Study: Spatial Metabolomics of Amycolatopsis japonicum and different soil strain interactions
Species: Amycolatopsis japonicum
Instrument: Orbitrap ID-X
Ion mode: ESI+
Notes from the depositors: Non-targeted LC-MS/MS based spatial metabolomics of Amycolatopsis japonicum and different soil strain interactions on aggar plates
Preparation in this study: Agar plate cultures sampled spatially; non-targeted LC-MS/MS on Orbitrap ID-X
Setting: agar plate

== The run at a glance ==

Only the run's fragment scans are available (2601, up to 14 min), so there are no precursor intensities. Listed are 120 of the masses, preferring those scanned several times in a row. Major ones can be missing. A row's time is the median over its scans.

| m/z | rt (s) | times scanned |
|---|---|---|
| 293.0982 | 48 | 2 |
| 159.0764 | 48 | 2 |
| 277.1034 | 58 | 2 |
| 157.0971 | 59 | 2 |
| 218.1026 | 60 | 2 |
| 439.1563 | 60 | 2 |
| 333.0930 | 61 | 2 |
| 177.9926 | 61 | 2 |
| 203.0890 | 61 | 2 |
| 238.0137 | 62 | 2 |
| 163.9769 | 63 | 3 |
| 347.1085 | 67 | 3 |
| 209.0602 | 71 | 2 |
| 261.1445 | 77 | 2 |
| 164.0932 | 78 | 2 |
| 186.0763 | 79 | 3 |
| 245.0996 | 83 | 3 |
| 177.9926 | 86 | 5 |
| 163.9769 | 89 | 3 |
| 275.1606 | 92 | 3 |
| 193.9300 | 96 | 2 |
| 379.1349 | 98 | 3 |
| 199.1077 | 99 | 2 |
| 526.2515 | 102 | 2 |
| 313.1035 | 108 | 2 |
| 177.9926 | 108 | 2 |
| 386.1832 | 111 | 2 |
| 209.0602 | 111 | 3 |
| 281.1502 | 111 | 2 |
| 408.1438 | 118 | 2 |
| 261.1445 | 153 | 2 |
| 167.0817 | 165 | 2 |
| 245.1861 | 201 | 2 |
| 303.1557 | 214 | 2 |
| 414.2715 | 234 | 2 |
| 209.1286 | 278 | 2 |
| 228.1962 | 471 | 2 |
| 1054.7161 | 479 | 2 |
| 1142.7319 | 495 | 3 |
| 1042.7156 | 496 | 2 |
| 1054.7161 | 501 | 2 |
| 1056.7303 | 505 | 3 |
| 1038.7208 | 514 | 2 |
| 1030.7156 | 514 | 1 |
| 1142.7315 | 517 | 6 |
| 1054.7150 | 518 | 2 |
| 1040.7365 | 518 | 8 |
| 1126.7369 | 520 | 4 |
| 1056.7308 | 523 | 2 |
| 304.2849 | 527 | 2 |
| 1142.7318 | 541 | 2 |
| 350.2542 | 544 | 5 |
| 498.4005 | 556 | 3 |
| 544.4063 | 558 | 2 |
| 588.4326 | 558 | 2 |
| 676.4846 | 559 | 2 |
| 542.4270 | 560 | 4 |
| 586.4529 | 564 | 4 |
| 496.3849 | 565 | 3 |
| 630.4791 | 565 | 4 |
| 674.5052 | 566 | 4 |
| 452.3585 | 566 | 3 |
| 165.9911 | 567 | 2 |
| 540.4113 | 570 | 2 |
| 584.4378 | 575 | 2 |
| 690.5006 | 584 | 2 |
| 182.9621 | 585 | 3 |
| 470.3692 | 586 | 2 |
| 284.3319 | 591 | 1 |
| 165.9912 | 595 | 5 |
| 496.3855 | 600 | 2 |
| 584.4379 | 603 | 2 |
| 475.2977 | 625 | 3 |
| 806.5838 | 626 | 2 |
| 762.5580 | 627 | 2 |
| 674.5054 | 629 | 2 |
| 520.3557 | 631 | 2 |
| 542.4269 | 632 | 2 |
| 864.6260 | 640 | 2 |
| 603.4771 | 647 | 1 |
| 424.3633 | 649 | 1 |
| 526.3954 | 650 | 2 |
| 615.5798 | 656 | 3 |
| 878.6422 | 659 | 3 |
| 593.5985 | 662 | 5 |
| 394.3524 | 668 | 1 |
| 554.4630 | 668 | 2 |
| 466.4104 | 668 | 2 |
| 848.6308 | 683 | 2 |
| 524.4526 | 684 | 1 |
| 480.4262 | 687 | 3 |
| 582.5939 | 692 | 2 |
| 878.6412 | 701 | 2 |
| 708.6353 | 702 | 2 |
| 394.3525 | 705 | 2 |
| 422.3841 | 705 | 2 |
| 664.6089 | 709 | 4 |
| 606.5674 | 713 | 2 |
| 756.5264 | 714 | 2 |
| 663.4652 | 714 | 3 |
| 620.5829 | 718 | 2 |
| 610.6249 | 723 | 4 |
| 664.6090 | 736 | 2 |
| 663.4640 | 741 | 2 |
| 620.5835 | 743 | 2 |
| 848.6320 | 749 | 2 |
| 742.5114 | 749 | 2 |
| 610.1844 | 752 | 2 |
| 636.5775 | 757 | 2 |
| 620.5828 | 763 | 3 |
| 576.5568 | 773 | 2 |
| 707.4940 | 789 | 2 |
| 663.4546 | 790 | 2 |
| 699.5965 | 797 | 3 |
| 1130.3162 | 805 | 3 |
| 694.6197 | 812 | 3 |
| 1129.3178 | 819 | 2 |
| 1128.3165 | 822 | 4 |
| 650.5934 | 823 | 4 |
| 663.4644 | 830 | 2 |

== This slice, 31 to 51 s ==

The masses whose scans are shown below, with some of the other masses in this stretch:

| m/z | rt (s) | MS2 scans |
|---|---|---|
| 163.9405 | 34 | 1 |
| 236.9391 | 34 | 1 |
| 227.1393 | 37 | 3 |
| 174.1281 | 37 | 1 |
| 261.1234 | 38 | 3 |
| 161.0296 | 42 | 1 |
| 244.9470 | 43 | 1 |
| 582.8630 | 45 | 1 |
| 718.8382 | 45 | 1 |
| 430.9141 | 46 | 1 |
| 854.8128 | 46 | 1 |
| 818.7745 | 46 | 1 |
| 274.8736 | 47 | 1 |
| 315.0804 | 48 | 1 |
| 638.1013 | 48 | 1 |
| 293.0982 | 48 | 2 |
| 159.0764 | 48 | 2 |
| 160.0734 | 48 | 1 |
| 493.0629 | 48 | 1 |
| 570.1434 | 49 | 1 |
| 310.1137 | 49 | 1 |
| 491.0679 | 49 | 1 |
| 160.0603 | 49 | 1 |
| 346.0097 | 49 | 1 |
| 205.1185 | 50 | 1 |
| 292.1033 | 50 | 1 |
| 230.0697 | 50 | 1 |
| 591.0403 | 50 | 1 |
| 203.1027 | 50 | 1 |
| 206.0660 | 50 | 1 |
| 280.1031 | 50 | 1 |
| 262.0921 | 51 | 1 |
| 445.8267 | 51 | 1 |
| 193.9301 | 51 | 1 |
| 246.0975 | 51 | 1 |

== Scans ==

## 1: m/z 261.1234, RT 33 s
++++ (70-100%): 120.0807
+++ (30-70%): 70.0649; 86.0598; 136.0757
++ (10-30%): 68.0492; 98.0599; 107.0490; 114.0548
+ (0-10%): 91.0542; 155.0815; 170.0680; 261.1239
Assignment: Composition C14H17N2O3+; not identified further. (p = 1.00). Likely class: Carboxylic acids and derivatives.
Assigned peaks: 68.0492: C4H6N+ | 70.0649: C4H8N+ | 86.0598: C4H8NO+ | 91.0542: C7H7+ | 98.0599: C5H8NO+ | 107.0490: C7H7O+ | 114.0548: C5H8NO2+ | 120.0807: C8H10N+ | 136.0757: C8H10NO+ | 155.0815: C7H11N2O2+ | 261.1239: C14H17N2O3+ (precursor)

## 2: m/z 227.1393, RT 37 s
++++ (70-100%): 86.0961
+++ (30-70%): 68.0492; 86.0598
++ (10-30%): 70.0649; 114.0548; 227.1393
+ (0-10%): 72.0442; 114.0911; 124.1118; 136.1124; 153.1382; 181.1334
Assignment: Level 3: C11H18N2O3 | [M+H]+ | cyclo(L-Leu-L-4-Hyp) or isomer | CC(C)CC1NC(=O)C2CC(O)CN2C1=O. Class: Carboxylic acids and derivatives.
Assigned peaks: 68.0492: C4H6N+ | 70.0649: C4H8N+ | 72.0442: C3H6NO+ | 86.0598: C4H8NO+ | 86.0961: C5H12N+ | 114.0548: C5H8NO2+ | 114.0911: C6H12NO+ | 124.1118: C8H14N+ | 136.1124: C9H14N+ (loss of C2H5NO3) | 153.1382: C9H17N2+ (loss of C2H2O3) | 181.1334: C10H17N2O+ (loss of CH2O2) | 227.1393: C11H19N2O3+ (precursor)

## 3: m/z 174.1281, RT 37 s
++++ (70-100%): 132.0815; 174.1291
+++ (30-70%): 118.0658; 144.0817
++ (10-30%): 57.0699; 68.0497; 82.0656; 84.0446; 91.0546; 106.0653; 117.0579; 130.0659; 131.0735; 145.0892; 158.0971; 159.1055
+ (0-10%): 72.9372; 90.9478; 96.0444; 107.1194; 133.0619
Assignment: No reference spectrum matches. Formula: undetermined. Neutral losses: C3H6 to 132.0815, C4H8 to 118.0658, C5H8 to 106.0653. Fragments with one fitting formula: 106.0653 C7H8N+, 68.0497 C4H6N+.

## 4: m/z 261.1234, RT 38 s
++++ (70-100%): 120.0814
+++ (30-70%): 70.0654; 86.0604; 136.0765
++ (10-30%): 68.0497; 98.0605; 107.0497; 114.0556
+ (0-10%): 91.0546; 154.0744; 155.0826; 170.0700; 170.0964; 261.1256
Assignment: Ion C14H17N2O3+, likely [M+H]+ of C14H16N2O3; structure open. (p = 0.94). Likely class: Carboxylic acids and derivatives.
Assigned peaks: 68.0497: C4H6N+ | 70.0654: C4H8N+ | 86.0604: C4H8NO+ | 91.0546: C7H7+ | 98.0605: C5H8NO+ | 107.0497: C7H7O+ | 114.0556: C5H8NO2+ | 120.0814: C8H10N+ | 136.0765: C8H10NO+ | 170.0964: C12H12N+ (loss of C2H5NO3) | 261.1256: C14H17N2O3+ (precursor)

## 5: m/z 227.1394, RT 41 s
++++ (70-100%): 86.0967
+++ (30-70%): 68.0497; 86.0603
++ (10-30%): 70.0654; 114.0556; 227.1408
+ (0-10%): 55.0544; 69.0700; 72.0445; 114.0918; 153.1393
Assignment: C11H18N2O3, [M+H]+: cyclo(L-Leu-L-4-Hyp) or an isomer (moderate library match). C1C(O)CC2C(=O)NC(CC(C)C)C(=O)N12. Class: Organic acids and derivatives > Carboxylic acids and derivatives.
Assigned peaks: 68.0497: C4H6N+ | 69.0700: C5H9+ | 70.0654: C4H8N+ | 72.0445: C3H6NO+ | 86.0603: C4H8NO+ | 86.0967: C5H12N+ | 114.0556: C5H8NO2+ | 114.0918: C6H12NO+ | 153.1393: C9H17N2+ (loss of C2H2O3) | 227.1408: C11H19N2O3+ (precursor)

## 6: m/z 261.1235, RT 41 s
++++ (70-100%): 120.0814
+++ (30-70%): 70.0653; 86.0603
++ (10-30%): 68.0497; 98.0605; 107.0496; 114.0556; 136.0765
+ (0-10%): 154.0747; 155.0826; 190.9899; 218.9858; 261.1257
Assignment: Ion C14H17N2O3+, likely [M+H]+ of C14H16N2O3; structure open. (p = 0.83). Likely class: Carboxylic acids and derivatives. A better scan would help confirm this.
Assigned peaks: 68.0497: C4H6N+ | 70.0653: C4H8N+ | 86.0603: C4H8NO+ | 98.0605: C5H8NO+ | 107.0496: C7H7O+ | 114.0556: C5H8NO2+ | 120.0814: C8H10N+ | 136.0765: C8H10NO+ | 261.1257: C14H17N2O3+ (precursor)
Chance of each structure for C14H16N2O3 [M+H]+: 0.17 cyclo(Phe-4-Hyp), O=C1C(Cc2ccccc2)N=C(O)C2CC(O)CN12 | 0.08 cyclo(-L-Phe-D-6-Hyp), O=C1C(Cc2ccccc2)N=C(O)C2(O)CCCN12 | 0.05 cyclo(tyrosyl-prolyl), O=C1NC(Cc2ccc(O)cc2)C(=O)N2CCCC12 | 0.70 none of these

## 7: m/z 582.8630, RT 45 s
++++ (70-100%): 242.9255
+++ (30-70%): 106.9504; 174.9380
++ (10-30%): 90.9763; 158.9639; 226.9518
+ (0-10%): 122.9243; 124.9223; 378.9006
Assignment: Likely inorganic or metal-containing ion. (p = 0.80)

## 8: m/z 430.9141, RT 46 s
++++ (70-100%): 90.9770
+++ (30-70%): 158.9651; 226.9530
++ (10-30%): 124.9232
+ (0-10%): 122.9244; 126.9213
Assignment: Likely salt cluster ion. (p = 0.84)

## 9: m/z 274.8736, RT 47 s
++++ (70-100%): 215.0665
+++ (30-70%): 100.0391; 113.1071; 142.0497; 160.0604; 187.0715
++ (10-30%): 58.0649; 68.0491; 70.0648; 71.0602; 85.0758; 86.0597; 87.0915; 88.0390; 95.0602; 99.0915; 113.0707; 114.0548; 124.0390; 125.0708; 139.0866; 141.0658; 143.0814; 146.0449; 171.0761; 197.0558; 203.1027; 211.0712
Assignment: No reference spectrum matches. Formula: undetermined. Fragments with one fitting formula: 71.0602 C3H7N2+, 70.0648 C4H8N+, 68.0491 C4H6N+, 58.0649 C3H8N+.

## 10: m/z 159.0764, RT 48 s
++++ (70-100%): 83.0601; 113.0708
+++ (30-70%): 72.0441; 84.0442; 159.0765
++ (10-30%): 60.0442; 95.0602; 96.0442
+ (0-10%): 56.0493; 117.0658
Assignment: [M+H]+, C6H10N2O3, CC1=NC(C(=O)O)C(O)CN1, 5-hydroxyectoine [level 2] Regioisomers cannot be ruled out by MS2. Compound class: Organic acids and derivatives > Carboxylic acids and derivatives.
Assigned peaks: 56.0493: C3H6N+ | 60.0442: C2H6NO+ (loss of C4H5NO2) | 72.0441: C3H6NO+ (loss of C3H5NO2) | 83.0601: C4H7N2+ (loss of C2H4O3) | 84.0442: C4H6NO+ (loss of C2H5NO2) | 95.0602: C5H7N2+ (loss of CH2O2 + H2O) | 96.0442: C5H6NO+ (loss of CH5NO2) | 113.0708: C5H9N2O+ (loss of CH2O2) | 117.0658: C4H9N2O2+ (loss of C2H2O) | 159.0765: C6H11N2O3+ (precursor)

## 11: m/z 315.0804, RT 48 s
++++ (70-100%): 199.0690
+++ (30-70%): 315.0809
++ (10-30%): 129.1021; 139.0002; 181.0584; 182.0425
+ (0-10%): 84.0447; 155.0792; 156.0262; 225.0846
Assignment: Likely EDDS, O=C(O)CC(NCCNC(CC(=O)O)C(=O)O)C(=O)O (C10H16N2O8, [M+Na]+). (p = 0.80). Likely class: Carboxylic acids and derivatives.
Assigned peaks: 84.0447: C4H6NO+ | 129.1021: C6H13N2O+ | 139.0002: C4H4NaO4+ | 155.0792: C5H12N2NaO2+ | 156.0262: C4H7NNaO4+ | 181.0584: C6H10N2NaO3+ | 182.0425: C6H9NNaO4+ | 199.0690: C6H12N2NaO4+ | 225.0846: C8H14N2NaO4+ (loss of C2H2O4) | 315.0809: C10H16N2NaO8+ (precursor)
Chance of each structure for C10H16N2O8 [M+Na]+: 0.80 EDDS, O=C(O)CC(NCCNC(CC(=O)O)C(=O)O)C(=O)O | 0.04 C=C(OO)C(NCCNC(CC(=O)O)C(=O)O)C(=O)O | 0.03 CC(NC(CC(=O)O)C(=O)O)NC(CC(=O)O)C(=O)O | 0.13 none of these

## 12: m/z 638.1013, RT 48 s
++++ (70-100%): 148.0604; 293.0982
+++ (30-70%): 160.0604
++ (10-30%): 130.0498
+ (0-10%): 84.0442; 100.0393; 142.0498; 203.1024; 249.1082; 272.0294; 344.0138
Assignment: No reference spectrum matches. Formula: undetermined. Fragments with one fitting formula: 160.0604 C6H10NO4+, 148.0604 C5H10NO4+, 142.0498 C6H8NO3+, 130.0498 C5H8NO3+, 100.0393 C4H6NO2+.

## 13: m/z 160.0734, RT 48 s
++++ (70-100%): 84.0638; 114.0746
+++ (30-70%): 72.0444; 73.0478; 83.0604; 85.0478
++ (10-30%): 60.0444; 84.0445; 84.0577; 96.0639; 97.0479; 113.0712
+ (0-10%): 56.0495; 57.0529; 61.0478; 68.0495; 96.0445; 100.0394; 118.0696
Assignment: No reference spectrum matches. Formula: undetermined. Fragments with one fitting formula: 113.0712 C5H9N2O+, 100.0394 C4H6NO2+, 96.0445 C5H6NO+, 84.0445 C4H6NO+, 83.0604 C4H7N2+, 72.0444 C3H6NO+, 68.0495 C4H6N+, 60.0444 C2H6NO+, 56.0495 C3H6N+.

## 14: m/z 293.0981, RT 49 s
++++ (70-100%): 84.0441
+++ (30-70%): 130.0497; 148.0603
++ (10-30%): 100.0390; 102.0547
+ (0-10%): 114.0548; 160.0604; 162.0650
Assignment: Elutes with scan 11, and the two masses fit one molecule, C10H16N2O8, as [M+Na]+ there and [M+H]+ here. That would make the ion C10H17N2O8+.
Assigned peaks: 84.0441: C4H6NO+ | 100.0390: C4H6NO2+ | 102.0547: C4H8NO2+ | 114.0548: C5H8NO2+ | 130.0497: C5H8NO3+ | 148.0603: C5H10NO4+ | 160.0604: C6H10NO4+
Chance of each structure for C10H16N2O8 [M+H]+: 0.08 O=C(O)CCC(NCNC(CC(=O)O)C(=O)O)C(=O)O (in silico) | 0.07 O=C(O)CCC(NC(=O)CCC(NO)C(=O)O)C(=O)O (in silico) | 0.05 EDTA, O=C(O)CN(CCN(CC(=O)O)CC(=O)O)CC(=O)O | 0.80 none of these

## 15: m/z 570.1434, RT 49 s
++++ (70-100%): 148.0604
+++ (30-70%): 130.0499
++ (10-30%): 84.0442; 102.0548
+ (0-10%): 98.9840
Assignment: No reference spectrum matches. Candidate ion formulas, none certain: C17H33NO18P+ 0.68; C22H29NNaO15+ 0.30. Assuming C17H33NO18P+: assigned product ions: 148.0604 C5H10NO4+, 130.0499 C5H8NO3+, 102.0548 C4H8NO2+, 98.9840 H4O4P+, 84.0442 C4H6NO+.

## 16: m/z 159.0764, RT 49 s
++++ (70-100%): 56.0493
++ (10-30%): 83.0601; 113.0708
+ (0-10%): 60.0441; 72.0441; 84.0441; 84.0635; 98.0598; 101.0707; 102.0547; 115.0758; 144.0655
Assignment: Composition C6H11N2O3+; not identified further. Possibly formed in the source. (p = 0.99).
Assigned peaks: 56.0493: C3H6N+ | 60.0441: C2H6NO+ (loss of C4H5NO2) | 72.0441: C3H6NO+ (loss of C3H5NO2) | 83.0601: C4H7N2+ (loss of C2H4O3) | 84.0441: C4H6NO+ (loss of C2H5NO2) | 98.0598: C5H8NO+ (loss of CH3NO2) | 101.0707: C4H9N2O+ (loss of C2H2O2) | 102.0547: C4H8NO2+ (loss of C2H3NO) | 113.0708: C5H9N2O+ (loss of CH2O2)

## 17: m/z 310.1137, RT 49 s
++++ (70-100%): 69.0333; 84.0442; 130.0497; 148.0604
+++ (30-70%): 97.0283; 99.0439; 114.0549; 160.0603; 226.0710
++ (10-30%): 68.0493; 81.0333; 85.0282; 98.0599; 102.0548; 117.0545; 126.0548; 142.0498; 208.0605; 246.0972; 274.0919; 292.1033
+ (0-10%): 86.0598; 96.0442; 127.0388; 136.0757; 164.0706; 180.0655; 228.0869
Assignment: Ion C11H20NO9+, likely [M+H]+ of C11H19NO9; structure open. (p = 0.99). Likely class: Carboxylic acids and derivatives.
Assigned peaks: 68.0493: C4H6N+ | 69.0333: C4H5O+ | 81.0333: C5H5O+ | 84.0442: C4H6NO+ | 85.0282: C4H5O2+ | 86.0598: C4H8NO+ | 96.0442: C5H6NO+ | 97.0283: C5H5O2+ | 98.0599: C5H8NO+ | 99.0439: C5H7O2+ | 102.0548: C4H8NO2+ | 114.0549: C5H8NO2+ | 117.0545: C5H9O3+ | 126.0548: C6H8NO2+ | 127.0388: C6H7O3+ | 130.0497: C5H8NO3+ | 136.0757: C8H10NO+ | 142.0498: C6H8NO3+ | 148.0604: C5H10NO4+ | 160.0603: C6H10NO4+ | 164.0706: C9H10NO2+ | 180.0655: C9H10NO3+ | 208.0605: C10H10NO4+ | 226.0710: C10H12NO5+ | 228.0869: C10H14NO5+ | 246.0972: C10H16NO6+ (loss of CH2O2 + H2O) | 274.0919: C11H16NO7+ (loss of 2 H2O) | 292.1033: C11H18NO8+ (loss of H2O)
Chance of each structure for C11H19NO9 [M+H]+: 0.35 O=C(O)CCC(NCC(=O)C(O)C(O)C(O)CO)C(=O)O | 0.65 none of these

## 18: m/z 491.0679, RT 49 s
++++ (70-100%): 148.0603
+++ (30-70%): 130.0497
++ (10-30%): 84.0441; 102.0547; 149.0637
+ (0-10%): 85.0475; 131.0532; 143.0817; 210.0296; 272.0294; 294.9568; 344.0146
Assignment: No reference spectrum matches. Formula: undetermined. Fragments with one fitting formula: 148.0603 C5H10NO4+, 143.0817 C6H11N2O2+, 130.0497 C5H8NO3+, 102.0547 C4H8NO2+, 84.0441 C4H6NO+.

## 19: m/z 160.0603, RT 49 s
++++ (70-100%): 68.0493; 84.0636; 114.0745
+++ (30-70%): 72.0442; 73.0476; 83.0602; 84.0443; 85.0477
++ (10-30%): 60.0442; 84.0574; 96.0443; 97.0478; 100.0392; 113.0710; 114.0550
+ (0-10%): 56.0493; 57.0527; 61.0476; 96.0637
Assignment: Composition C6H10NO4+; not identified further. Some main peaks are unassigned, so the spectrum may be mixed.

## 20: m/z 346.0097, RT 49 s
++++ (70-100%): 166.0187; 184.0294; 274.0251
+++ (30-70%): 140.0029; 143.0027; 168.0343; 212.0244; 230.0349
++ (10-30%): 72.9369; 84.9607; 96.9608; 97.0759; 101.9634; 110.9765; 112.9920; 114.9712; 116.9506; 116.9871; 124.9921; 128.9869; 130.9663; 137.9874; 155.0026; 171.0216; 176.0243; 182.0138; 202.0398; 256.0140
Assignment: Probably not a sample metabolite as such: iron adduct ion, FeC10H14N2O8+. (p = 0.86)

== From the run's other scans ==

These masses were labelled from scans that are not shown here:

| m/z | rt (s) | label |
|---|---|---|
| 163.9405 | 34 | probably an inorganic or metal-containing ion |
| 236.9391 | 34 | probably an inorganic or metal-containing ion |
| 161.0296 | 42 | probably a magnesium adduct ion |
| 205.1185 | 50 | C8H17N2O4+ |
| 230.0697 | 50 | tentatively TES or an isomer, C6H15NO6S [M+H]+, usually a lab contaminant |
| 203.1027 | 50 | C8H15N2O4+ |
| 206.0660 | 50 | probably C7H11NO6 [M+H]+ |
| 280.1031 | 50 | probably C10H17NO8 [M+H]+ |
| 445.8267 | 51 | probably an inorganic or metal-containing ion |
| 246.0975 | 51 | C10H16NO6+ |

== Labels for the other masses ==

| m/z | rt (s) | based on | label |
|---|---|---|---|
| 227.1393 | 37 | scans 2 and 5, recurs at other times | tentatively cyclo(L-Leu-L-4-Hyp) or an isomer, C11H18N2O3 [M+H]+ (perhaps background, or a peak's tail) |
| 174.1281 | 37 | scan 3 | no label |
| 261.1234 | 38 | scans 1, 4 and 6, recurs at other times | probably C14H16N2O3 [M+H]+ (perhaps background, or a peak's tail) |
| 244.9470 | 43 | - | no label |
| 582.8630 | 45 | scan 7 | probably an inorganic or metal-containing ion |
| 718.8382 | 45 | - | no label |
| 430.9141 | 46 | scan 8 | probably a salt cluster ion |
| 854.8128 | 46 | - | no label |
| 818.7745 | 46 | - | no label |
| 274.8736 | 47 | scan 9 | no label |
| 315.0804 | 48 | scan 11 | likely EDDS, C10H16N2O8 [M+Na]+ |
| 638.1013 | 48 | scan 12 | no label |
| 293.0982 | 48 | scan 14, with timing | probably [M+H]+ of the molecule that gives 315.0804 (likely EDDS) |
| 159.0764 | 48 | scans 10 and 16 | putatively 5-hydroxyectoine, C6H10N2O3 [M+H]+ |
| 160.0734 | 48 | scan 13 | no label |
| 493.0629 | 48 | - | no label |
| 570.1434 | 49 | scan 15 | no label |
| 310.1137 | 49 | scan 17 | probably C11H19NO9 [M+H]+ |
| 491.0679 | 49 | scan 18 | no label |
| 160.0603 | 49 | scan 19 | probably C6H10NO4+ (the spectrum may be mixed) |
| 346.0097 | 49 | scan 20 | probably an iron adduct ion |
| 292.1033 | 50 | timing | probably [M+H-H2O]+ of the molecule that gives 310.1137 (C11H19NO9) |
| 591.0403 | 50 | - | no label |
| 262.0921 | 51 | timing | probably [M+H-H2O]+ of the molecule that gives 280.1031 (C10H17NO8) |
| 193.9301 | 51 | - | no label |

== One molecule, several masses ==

- At 48 s, 2 masses probably come from one molecule, likely EDDS (C10H16N2O8): 315.0804 [M+Na]+ and 293.0982 [M+H]+.
- At 49 s, 2 masses probably come from one molecule, C11H19NO9: 310.1137 [M+H]+ and 292.1033 [M+H-H2O]+.
- At 50 s, 2 masses probably come from one molecule, C10H17NO8: 280.1031 [M+H]+ and 262.0921 [M+H-H2O]+.